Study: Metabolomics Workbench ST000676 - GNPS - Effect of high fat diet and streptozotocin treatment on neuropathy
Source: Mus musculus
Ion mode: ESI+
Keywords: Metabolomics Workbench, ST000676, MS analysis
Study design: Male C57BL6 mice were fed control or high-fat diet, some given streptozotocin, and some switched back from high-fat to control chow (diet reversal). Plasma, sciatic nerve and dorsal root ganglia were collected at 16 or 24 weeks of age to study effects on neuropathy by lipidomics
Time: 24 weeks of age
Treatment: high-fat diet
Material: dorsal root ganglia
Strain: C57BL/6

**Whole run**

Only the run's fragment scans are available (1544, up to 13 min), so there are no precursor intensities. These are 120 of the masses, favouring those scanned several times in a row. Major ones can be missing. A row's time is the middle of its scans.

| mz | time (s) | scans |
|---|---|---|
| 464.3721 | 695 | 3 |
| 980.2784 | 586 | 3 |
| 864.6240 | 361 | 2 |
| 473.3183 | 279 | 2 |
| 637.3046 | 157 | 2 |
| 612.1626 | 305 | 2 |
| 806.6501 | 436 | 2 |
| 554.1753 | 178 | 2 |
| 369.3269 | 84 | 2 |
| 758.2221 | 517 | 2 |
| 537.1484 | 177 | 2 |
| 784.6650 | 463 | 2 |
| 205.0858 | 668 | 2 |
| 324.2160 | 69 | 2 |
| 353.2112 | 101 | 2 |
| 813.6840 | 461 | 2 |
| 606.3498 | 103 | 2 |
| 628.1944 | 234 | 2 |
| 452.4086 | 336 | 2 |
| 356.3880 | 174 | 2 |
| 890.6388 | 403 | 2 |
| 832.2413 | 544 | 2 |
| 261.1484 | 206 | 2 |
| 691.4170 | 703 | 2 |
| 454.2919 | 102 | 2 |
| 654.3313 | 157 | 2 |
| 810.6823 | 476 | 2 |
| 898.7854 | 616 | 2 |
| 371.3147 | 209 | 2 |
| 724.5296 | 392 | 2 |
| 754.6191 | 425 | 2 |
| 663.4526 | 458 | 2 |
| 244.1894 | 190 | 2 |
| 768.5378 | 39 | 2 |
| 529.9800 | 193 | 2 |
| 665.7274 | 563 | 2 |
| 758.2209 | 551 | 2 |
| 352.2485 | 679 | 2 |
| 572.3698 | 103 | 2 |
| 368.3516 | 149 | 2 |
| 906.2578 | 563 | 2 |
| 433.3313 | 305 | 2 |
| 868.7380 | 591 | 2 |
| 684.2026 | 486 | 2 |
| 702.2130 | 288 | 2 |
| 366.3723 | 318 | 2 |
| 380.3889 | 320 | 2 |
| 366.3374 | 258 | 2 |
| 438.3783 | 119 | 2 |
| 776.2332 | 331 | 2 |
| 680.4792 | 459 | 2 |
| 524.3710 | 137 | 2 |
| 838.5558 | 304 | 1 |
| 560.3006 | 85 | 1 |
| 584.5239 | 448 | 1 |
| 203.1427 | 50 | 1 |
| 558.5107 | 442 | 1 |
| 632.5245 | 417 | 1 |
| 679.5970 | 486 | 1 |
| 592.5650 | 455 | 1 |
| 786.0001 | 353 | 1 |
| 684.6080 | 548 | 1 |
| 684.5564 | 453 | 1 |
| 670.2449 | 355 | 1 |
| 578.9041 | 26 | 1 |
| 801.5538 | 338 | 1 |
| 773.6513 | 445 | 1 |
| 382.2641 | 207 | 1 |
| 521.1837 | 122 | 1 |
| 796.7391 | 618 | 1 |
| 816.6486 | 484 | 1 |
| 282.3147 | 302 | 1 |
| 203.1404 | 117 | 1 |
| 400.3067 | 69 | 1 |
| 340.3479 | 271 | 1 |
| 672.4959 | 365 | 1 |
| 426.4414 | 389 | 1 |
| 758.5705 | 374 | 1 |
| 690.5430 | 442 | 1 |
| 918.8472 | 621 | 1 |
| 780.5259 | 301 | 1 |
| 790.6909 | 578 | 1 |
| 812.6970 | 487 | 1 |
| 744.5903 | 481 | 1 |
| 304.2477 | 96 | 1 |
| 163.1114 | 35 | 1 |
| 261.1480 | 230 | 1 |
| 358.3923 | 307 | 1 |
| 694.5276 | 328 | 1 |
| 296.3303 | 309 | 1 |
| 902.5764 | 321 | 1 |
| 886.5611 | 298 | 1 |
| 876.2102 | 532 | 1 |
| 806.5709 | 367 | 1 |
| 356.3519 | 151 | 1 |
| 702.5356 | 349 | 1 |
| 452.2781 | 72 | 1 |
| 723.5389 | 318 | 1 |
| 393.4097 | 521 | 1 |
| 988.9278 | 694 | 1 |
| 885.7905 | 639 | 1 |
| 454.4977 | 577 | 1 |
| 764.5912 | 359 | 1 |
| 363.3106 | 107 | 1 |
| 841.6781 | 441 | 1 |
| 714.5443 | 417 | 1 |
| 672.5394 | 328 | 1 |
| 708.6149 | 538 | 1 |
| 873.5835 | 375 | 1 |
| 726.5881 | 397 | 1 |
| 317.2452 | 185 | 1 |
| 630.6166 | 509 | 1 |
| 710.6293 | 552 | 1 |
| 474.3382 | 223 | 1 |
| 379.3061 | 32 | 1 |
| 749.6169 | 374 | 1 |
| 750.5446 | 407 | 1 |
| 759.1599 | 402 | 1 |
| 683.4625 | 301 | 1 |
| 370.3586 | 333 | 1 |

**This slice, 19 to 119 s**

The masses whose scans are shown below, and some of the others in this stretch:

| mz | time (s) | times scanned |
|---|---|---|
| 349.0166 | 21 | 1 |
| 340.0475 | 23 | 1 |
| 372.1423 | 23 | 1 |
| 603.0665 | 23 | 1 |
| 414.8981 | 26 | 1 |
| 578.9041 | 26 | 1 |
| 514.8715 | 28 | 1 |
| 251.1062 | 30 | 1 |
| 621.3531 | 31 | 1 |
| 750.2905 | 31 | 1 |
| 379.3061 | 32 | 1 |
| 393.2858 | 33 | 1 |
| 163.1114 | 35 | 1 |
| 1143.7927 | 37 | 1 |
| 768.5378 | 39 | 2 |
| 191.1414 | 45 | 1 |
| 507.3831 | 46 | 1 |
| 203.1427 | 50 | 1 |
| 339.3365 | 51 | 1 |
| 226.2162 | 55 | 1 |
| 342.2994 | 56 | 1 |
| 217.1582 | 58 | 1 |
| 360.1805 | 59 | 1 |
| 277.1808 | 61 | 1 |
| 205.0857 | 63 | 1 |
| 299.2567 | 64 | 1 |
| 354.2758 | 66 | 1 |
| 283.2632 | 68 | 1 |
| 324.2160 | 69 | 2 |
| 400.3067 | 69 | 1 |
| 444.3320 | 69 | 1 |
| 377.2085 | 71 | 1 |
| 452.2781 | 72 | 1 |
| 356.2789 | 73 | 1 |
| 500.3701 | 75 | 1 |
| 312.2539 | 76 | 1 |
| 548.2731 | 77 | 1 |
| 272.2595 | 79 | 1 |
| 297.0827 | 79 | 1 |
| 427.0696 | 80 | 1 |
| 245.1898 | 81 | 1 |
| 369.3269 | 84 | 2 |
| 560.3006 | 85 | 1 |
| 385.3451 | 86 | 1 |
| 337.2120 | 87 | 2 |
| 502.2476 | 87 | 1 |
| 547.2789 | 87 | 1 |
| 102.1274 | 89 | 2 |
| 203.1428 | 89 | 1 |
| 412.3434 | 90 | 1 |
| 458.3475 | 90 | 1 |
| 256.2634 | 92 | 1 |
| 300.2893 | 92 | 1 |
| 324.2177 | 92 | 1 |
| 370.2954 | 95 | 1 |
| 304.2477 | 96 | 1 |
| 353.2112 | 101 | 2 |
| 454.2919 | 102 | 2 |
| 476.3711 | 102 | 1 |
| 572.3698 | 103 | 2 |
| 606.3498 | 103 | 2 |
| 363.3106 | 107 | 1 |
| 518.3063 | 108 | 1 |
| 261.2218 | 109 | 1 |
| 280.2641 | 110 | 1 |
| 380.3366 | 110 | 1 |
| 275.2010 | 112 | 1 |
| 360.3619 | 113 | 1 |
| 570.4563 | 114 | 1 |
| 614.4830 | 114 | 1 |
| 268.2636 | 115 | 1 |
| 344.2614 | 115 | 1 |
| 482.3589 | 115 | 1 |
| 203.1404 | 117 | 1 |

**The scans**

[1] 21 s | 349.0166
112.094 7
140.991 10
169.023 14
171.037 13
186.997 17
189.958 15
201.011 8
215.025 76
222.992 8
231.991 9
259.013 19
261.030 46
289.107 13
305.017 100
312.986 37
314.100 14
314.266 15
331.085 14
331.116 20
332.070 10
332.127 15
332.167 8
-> Candidate ion formulas, none certain: C11H13N2O7S2+, score 0.13. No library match.

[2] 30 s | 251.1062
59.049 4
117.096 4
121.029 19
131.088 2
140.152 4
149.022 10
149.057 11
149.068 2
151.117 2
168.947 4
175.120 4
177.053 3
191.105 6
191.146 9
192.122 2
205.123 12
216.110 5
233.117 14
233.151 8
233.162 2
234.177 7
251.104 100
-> By mass alone: 59.049 C3H7O+. No formula scored well. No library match.

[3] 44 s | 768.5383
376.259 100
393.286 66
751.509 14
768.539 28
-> Tentatively CC(C)(C)C(=O)Nc1cc(NC(=O)C(C)(C)C)cc(NC(=O)C(C)(C)C)c1 (C21H33N3O3, [2M+NH4]+). This ion alone may not settle the call.
Assigned peaks: m/z 376.259 C21H34N3O3+; m/z 393.286 C21H37N4O3+; m/z 751.509 C42H67N6O6+ (loss of NH3); m/z 768.539 C42H70N7O6+ precursor

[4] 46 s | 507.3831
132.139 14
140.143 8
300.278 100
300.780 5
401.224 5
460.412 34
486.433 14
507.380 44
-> By mass alone: 140.143 C9H18N+, 132.139 C7H18NO+. No formula scored well. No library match.

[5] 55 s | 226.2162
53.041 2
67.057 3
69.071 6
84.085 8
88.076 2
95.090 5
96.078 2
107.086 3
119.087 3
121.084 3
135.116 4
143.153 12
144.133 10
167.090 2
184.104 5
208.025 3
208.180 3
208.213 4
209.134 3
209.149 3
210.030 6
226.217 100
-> Best ion formula, uncertain: C14H28NO+. This ion alone may not settle the call.

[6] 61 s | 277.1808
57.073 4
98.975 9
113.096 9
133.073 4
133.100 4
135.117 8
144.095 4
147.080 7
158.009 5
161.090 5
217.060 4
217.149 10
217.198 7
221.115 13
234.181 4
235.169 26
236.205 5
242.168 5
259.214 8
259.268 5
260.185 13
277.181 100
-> Best ion formula, uncertain: C17H25O3+. A better scan would help confirm this.

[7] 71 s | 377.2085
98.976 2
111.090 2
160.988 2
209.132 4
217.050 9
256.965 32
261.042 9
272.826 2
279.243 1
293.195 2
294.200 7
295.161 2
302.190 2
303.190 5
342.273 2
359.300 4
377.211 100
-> The ion is C20H34KO4+. This ion alone may not settle the call.

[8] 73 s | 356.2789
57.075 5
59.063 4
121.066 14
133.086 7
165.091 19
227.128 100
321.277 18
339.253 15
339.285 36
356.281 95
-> [M+NH4]+ of C20H34O4, probably CC(C)(C)CC(C)(C)c1ccc(OCCOCCOCCO)cc1.
Assigned peaks: m/z 121.066 C8H9O+; m/z 165.091 C10H13O2+; m/z 227.128 C12H19O4+ from *c1ccc(OCCOCCOCCO)cc1; m/z 339.253 C20H35O4+ (loss of NH3); m/z 356.281 C20H38NO4+ precursor
Structure candidates for C20H34O4 [M+NH4]+, most likely first: CC(C)(C)CC(C)(C)c1ccc(OCCOCCOCCO)cc1: 73%; not listed: 27%

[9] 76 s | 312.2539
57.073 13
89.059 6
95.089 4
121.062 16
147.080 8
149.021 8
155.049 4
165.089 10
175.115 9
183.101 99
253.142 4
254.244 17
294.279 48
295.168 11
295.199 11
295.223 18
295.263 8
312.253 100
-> The ion is C18H34NO3+.

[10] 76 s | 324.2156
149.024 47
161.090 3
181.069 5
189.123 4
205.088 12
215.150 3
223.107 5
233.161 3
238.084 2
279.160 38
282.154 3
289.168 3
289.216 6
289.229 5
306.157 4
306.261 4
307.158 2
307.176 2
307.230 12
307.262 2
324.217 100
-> The ion is C18H30NO4+. A better scan would help confirm this.
Assigned peaks: m/z 149.024 C8H5O3+; m/z 279.160 C16H23O4+ (loss of C2H7N); m/z 324.217 C18H30NO4+ precursor

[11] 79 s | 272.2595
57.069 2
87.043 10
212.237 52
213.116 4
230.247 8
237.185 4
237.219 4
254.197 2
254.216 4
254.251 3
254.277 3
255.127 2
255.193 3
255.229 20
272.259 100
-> [M+H]+ of C16H33NO2; a weak lead is N-dodecyl-N-(2-hydroxyethyl)acetamide, CCCCCCCCCCCCN(CCO)C(C)=O or something close to it. A better scan would help confirm this.
Assigned peaks: m/z 57.069 C4H9+; m/z 212.237 C14H30N+ (loss of C2H4O2); m/z 230.247 C14H32NO+ (loss of C2H2O); m/z 272.259 C16H34NO2+ precursor

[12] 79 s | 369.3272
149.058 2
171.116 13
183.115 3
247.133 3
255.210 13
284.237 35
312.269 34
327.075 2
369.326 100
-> C25H41N2+; most likely C25H40N2 as [M+H]+. No structure assigned.
Assigned peaks: m/z 171.116 C13H15+; m/z 255.210 C19H27+; m/z 284.237 C20H30N+ (loss of C5H11N); m/z 312.269 C22H34N+ (loss of C3H7N); m/z 369.326 C25H41N2+ precursor

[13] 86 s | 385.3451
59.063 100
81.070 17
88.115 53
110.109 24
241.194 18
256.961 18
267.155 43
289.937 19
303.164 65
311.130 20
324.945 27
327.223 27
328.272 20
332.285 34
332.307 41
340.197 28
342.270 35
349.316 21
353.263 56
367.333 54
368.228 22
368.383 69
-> Mass differences fit H2O to 367.333. By mass alone: 81.070 C6H9+. No formula scored well. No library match.

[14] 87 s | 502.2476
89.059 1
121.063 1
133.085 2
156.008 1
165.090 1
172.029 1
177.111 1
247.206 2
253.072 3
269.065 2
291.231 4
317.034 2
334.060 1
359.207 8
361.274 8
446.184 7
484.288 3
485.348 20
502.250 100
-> Mass differences fit C4H8 to 446.184. By mass alone: 89.059 C4H9O2+. No formula scored well. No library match.

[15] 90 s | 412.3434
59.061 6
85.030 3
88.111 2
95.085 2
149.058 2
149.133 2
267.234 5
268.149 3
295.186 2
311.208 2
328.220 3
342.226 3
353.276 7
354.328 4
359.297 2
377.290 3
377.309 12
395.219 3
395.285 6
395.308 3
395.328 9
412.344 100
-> By mass alone: 149.133 C11H17+, 95.085 C7H11+, 88.111 C5H14N+, 59.061 C2H7N2+. No formula scored well. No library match.

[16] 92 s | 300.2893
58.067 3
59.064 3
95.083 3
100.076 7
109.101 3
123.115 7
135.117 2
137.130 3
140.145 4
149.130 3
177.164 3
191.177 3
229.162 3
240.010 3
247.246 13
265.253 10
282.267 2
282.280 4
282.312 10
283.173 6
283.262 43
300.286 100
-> Mass differences fit NH3 to 283.262, H2O + NH3 to 265.253. By mass alone: 100.076 C5H10NO+. No formula scored well. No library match.

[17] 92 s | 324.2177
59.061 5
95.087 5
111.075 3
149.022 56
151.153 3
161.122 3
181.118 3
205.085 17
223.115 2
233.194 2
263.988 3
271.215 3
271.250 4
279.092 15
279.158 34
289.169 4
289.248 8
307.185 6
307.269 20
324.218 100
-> Best ion formula, uncertain: C18H30NO4+.
Assigned peaks: m/z 149.022 C8H5O3+; m/z 279.158 C16H23O4+ (loss of C2H7N); m/z 324.218 C18H30NO4+ precursor

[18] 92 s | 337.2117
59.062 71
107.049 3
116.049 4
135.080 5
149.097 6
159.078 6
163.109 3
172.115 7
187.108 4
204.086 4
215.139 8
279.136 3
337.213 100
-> By mass alone: 149.097 C10H13O+, 116.049 C8H6N+. No formula scored well. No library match.

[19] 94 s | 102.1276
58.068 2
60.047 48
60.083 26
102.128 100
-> Best ion formula, uncertain: C6H16N+.

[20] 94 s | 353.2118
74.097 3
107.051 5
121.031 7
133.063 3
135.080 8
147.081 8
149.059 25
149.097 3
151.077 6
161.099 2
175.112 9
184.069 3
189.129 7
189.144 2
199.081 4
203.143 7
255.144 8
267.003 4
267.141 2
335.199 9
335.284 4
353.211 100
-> C23H29O3+; most likely C23H28O3 as [M+H]+. No structure assigned.
Assigned peaks: m/z 135.080 C9H11O+; m/z 147.081 C10H11O+; m/z 149.059 C9H9O2+; m/z 149.097 C10H13O+; m/z 175.112 C12H15O+; m/z 189.129 C13H17O+; m/z 203.143 C14H19O+; m/z 335.199 C23H27O2+ (loss of H2O); m/z 353.211 C23H29O3+ precursor
Structure candidates for C23H28O3 [M+H]+, most likely first: COc1ccc(C2(c3ccc(OC(C)=O)cc3)CC(C)CC(C)C2)cc1: 34%; COc1ccc(C2(c3ccc(OC(C)=O)cc3)CCCC(C)(C)C2)cc1: 9%; COc1ccc(C2(c3ccc(OC(C)=O)cc3)CC(C)(C)CC2C)cc1: 9%; [4-[1-(4-methoxyphenyl)cyclooctyl]phenyl] acetate, COc1ccc(C2(c3ccc(OC(C)=O)cc3)CCCCCCC2)cc1: 6%; [4-[3-ethyl-1-(4-methoxyphenyl)cyclohexyl]phenyl] acetate, CCC1CCCC(c2ccc(OC)cc2)(c2ccc(OC(C)=O)cc2)C1: 4%; not listed: 38%

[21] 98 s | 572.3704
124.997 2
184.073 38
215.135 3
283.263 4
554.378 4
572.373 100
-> Likely the lipid LPC 22:4 (C30H54NO7P, [M+H]+).
Assigned peaks: m/z 184.073 C5H15NO4P+; m/z 283.263 C18H35O2+; m/z 572.373 C30H55NO7P+ precursor

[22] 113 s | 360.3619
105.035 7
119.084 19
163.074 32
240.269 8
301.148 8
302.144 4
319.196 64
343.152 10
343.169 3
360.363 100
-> Best ion formula, uncertain: C25H46N+.

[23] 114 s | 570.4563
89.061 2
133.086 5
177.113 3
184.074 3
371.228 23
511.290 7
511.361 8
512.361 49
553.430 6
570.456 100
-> C29H64NO9+; most likely C29H60O9 as [M+NH4]+. No structure assigned.

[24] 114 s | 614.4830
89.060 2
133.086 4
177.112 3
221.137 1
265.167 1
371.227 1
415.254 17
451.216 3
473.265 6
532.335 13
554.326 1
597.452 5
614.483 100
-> C31H68NO10+; most likely C31H64O10 as [M+NH4]+. No structure assigned.

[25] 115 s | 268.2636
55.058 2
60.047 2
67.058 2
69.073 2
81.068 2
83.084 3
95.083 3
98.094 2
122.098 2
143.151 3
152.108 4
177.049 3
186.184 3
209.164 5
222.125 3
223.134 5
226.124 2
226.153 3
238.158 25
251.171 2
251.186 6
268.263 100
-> No formula scored well. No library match.

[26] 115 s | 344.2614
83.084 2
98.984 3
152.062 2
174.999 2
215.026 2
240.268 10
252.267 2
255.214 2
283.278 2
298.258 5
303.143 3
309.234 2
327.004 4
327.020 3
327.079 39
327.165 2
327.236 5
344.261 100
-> C19H38NO2S+; most likely C19H37NO2S as [M+H]+. No structure assigned.

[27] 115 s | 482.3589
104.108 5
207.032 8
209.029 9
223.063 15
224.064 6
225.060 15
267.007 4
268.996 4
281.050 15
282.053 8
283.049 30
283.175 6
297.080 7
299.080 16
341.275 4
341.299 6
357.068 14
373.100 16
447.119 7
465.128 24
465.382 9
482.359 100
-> The ion is C24H53NO6P+. A better scan would help confirm this. Much of the strong signal is not assigned to this ion.

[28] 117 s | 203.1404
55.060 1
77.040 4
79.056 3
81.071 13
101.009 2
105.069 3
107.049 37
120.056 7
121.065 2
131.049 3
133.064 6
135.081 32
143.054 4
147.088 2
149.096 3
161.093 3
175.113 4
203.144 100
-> By mass alone: 81.071 C6H9+. No formula scored well. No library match.

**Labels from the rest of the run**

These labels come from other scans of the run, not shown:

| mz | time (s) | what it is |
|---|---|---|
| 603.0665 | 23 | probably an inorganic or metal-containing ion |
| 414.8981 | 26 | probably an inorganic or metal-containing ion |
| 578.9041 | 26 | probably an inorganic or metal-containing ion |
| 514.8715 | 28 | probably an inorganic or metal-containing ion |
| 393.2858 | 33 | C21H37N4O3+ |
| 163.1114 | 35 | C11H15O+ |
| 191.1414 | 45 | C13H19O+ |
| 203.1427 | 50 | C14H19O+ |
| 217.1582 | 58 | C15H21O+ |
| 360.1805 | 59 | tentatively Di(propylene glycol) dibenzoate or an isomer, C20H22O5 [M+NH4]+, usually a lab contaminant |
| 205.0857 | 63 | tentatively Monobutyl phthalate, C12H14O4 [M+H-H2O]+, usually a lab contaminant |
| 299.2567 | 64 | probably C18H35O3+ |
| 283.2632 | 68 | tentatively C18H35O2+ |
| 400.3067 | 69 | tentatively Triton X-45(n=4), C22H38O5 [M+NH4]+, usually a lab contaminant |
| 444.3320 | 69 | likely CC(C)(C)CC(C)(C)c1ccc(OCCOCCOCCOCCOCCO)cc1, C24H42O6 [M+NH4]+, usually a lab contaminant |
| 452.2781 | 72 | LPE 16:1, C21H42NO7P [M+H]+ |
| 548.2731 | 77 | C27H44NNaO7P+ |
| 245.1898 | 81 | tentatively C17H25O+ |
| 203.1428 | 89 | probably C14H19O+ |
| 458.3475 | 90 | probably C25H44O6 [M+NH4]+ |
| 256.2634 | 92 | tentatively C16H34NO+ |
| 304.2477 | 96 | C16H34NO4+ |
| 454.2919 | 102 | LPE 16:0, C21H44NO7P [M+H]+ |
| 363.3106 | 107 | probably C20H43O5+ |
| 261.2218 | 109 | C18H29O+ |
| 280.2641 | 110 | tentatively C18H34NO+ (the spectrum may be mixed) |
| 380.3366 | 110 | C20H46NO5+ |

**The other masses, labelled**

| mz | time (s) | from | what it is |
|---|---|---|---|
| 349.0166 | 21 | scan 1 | not assigned |
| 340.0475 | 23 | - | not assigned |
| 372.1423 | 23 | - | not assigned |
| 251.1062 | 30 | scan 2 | not assigned |
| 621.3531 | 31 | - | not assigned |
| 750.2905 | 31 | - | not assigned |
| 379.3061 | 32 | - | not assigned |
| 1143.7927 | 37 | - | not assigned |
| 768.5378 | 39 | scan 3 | tentatively CC(C)(C)C(=O)Nc1cc(NC(=O)C(C)(C)C)cc(NC(=O)C(C)(C)C)c1, C21H33N3O3 [2M+NH4]+, usually a lab contaminant |
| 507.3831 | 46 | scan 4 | not assigned |
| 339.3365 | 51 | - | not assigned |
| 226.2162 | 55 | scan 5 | tentatively C14H28NO+ |
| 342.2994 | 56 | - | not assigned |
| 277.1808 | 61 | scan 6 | tentatively C17H25O3+ |
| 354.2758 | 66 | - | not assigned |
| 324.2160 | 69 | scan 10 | probably C18H30NO4+ |
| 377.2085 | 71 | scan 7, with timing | probably [M+K]+ of the molecule that gives 356.2789 (likely CC(C)(C)CC(C)(C)c1ccc(OCCOCCOCCO)cc1), usually a lab contaminant |
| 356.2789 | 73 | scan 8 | likely CC(C)(C)CC(C)(C)c1ccc(OCCOCCOCCO)cc1, C20H34O4 [M+NH4]+, usually a lab contaminant |
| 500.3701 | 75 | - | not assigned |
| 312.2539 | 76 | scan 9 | probably C18H34NO3+, in a PEG-type series, so probably a contaminant |
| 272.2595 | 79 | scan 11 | tentatively N-dodecyl-N-(2-hydroxyethyl)acetamide or an isomer, C16H33NO2 [M+H]+, usually a lab contaminant |
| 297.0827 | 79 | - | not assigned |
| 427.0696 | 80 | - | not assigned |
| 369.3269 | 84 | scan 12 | probably C25H40N2 [M+H]+ |
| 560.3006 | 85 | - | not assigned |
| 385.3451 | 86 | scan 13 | not assigned |
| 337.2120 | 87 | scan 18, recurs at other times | not assigned (perhaps background, or a peak's tail) |
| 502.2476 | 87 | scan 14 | not assigned |
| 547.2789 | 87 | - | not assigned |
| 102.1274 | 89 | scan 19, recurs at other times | tentatively C6H16N+ (perhaps background, or a peak's tail) |
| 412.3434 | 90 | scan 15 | not assigned |
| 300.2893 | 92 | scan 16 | not assigned |
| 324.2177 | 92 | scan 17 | tentatively C18H30NO4+ |
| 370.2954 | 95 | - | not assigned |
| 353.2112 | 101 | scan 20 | probably C23H28O3 [M+H]+ |
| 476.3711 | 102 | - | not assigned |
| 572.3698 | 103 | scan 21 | likely LPC 22:4, C30H54NO7P [M+H]+ |
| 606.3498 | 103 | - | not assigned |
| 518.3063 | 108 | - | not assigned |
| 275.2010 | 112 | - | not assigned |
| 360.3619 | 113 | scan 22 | tentatively C25H46N+ |
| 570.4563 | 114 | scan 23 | probably C29H60O9 [M+NH4]+ |
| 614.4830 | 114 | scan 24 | probably C31H64O10 [M+NH4]+ |
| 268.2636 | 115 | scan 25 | not assigned |
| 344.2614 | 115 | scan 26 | probably C19H37NO2S [M+H]+ |
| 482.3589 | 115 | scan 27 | probably C24H53NO6P+ (the spectrum may be mixed) |
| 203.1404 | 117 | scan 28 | not assigned |

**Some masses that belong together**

- At 73 s, 2 masses probably come from one molecule, likely CC(C)(C)CC(C)(C)c1ccc(OCCOCCOCCO)cc1 (C20H34O4), usually a lab contaminant: 356.2789 [M+NH4]+ and 377.2085 [M+K]+.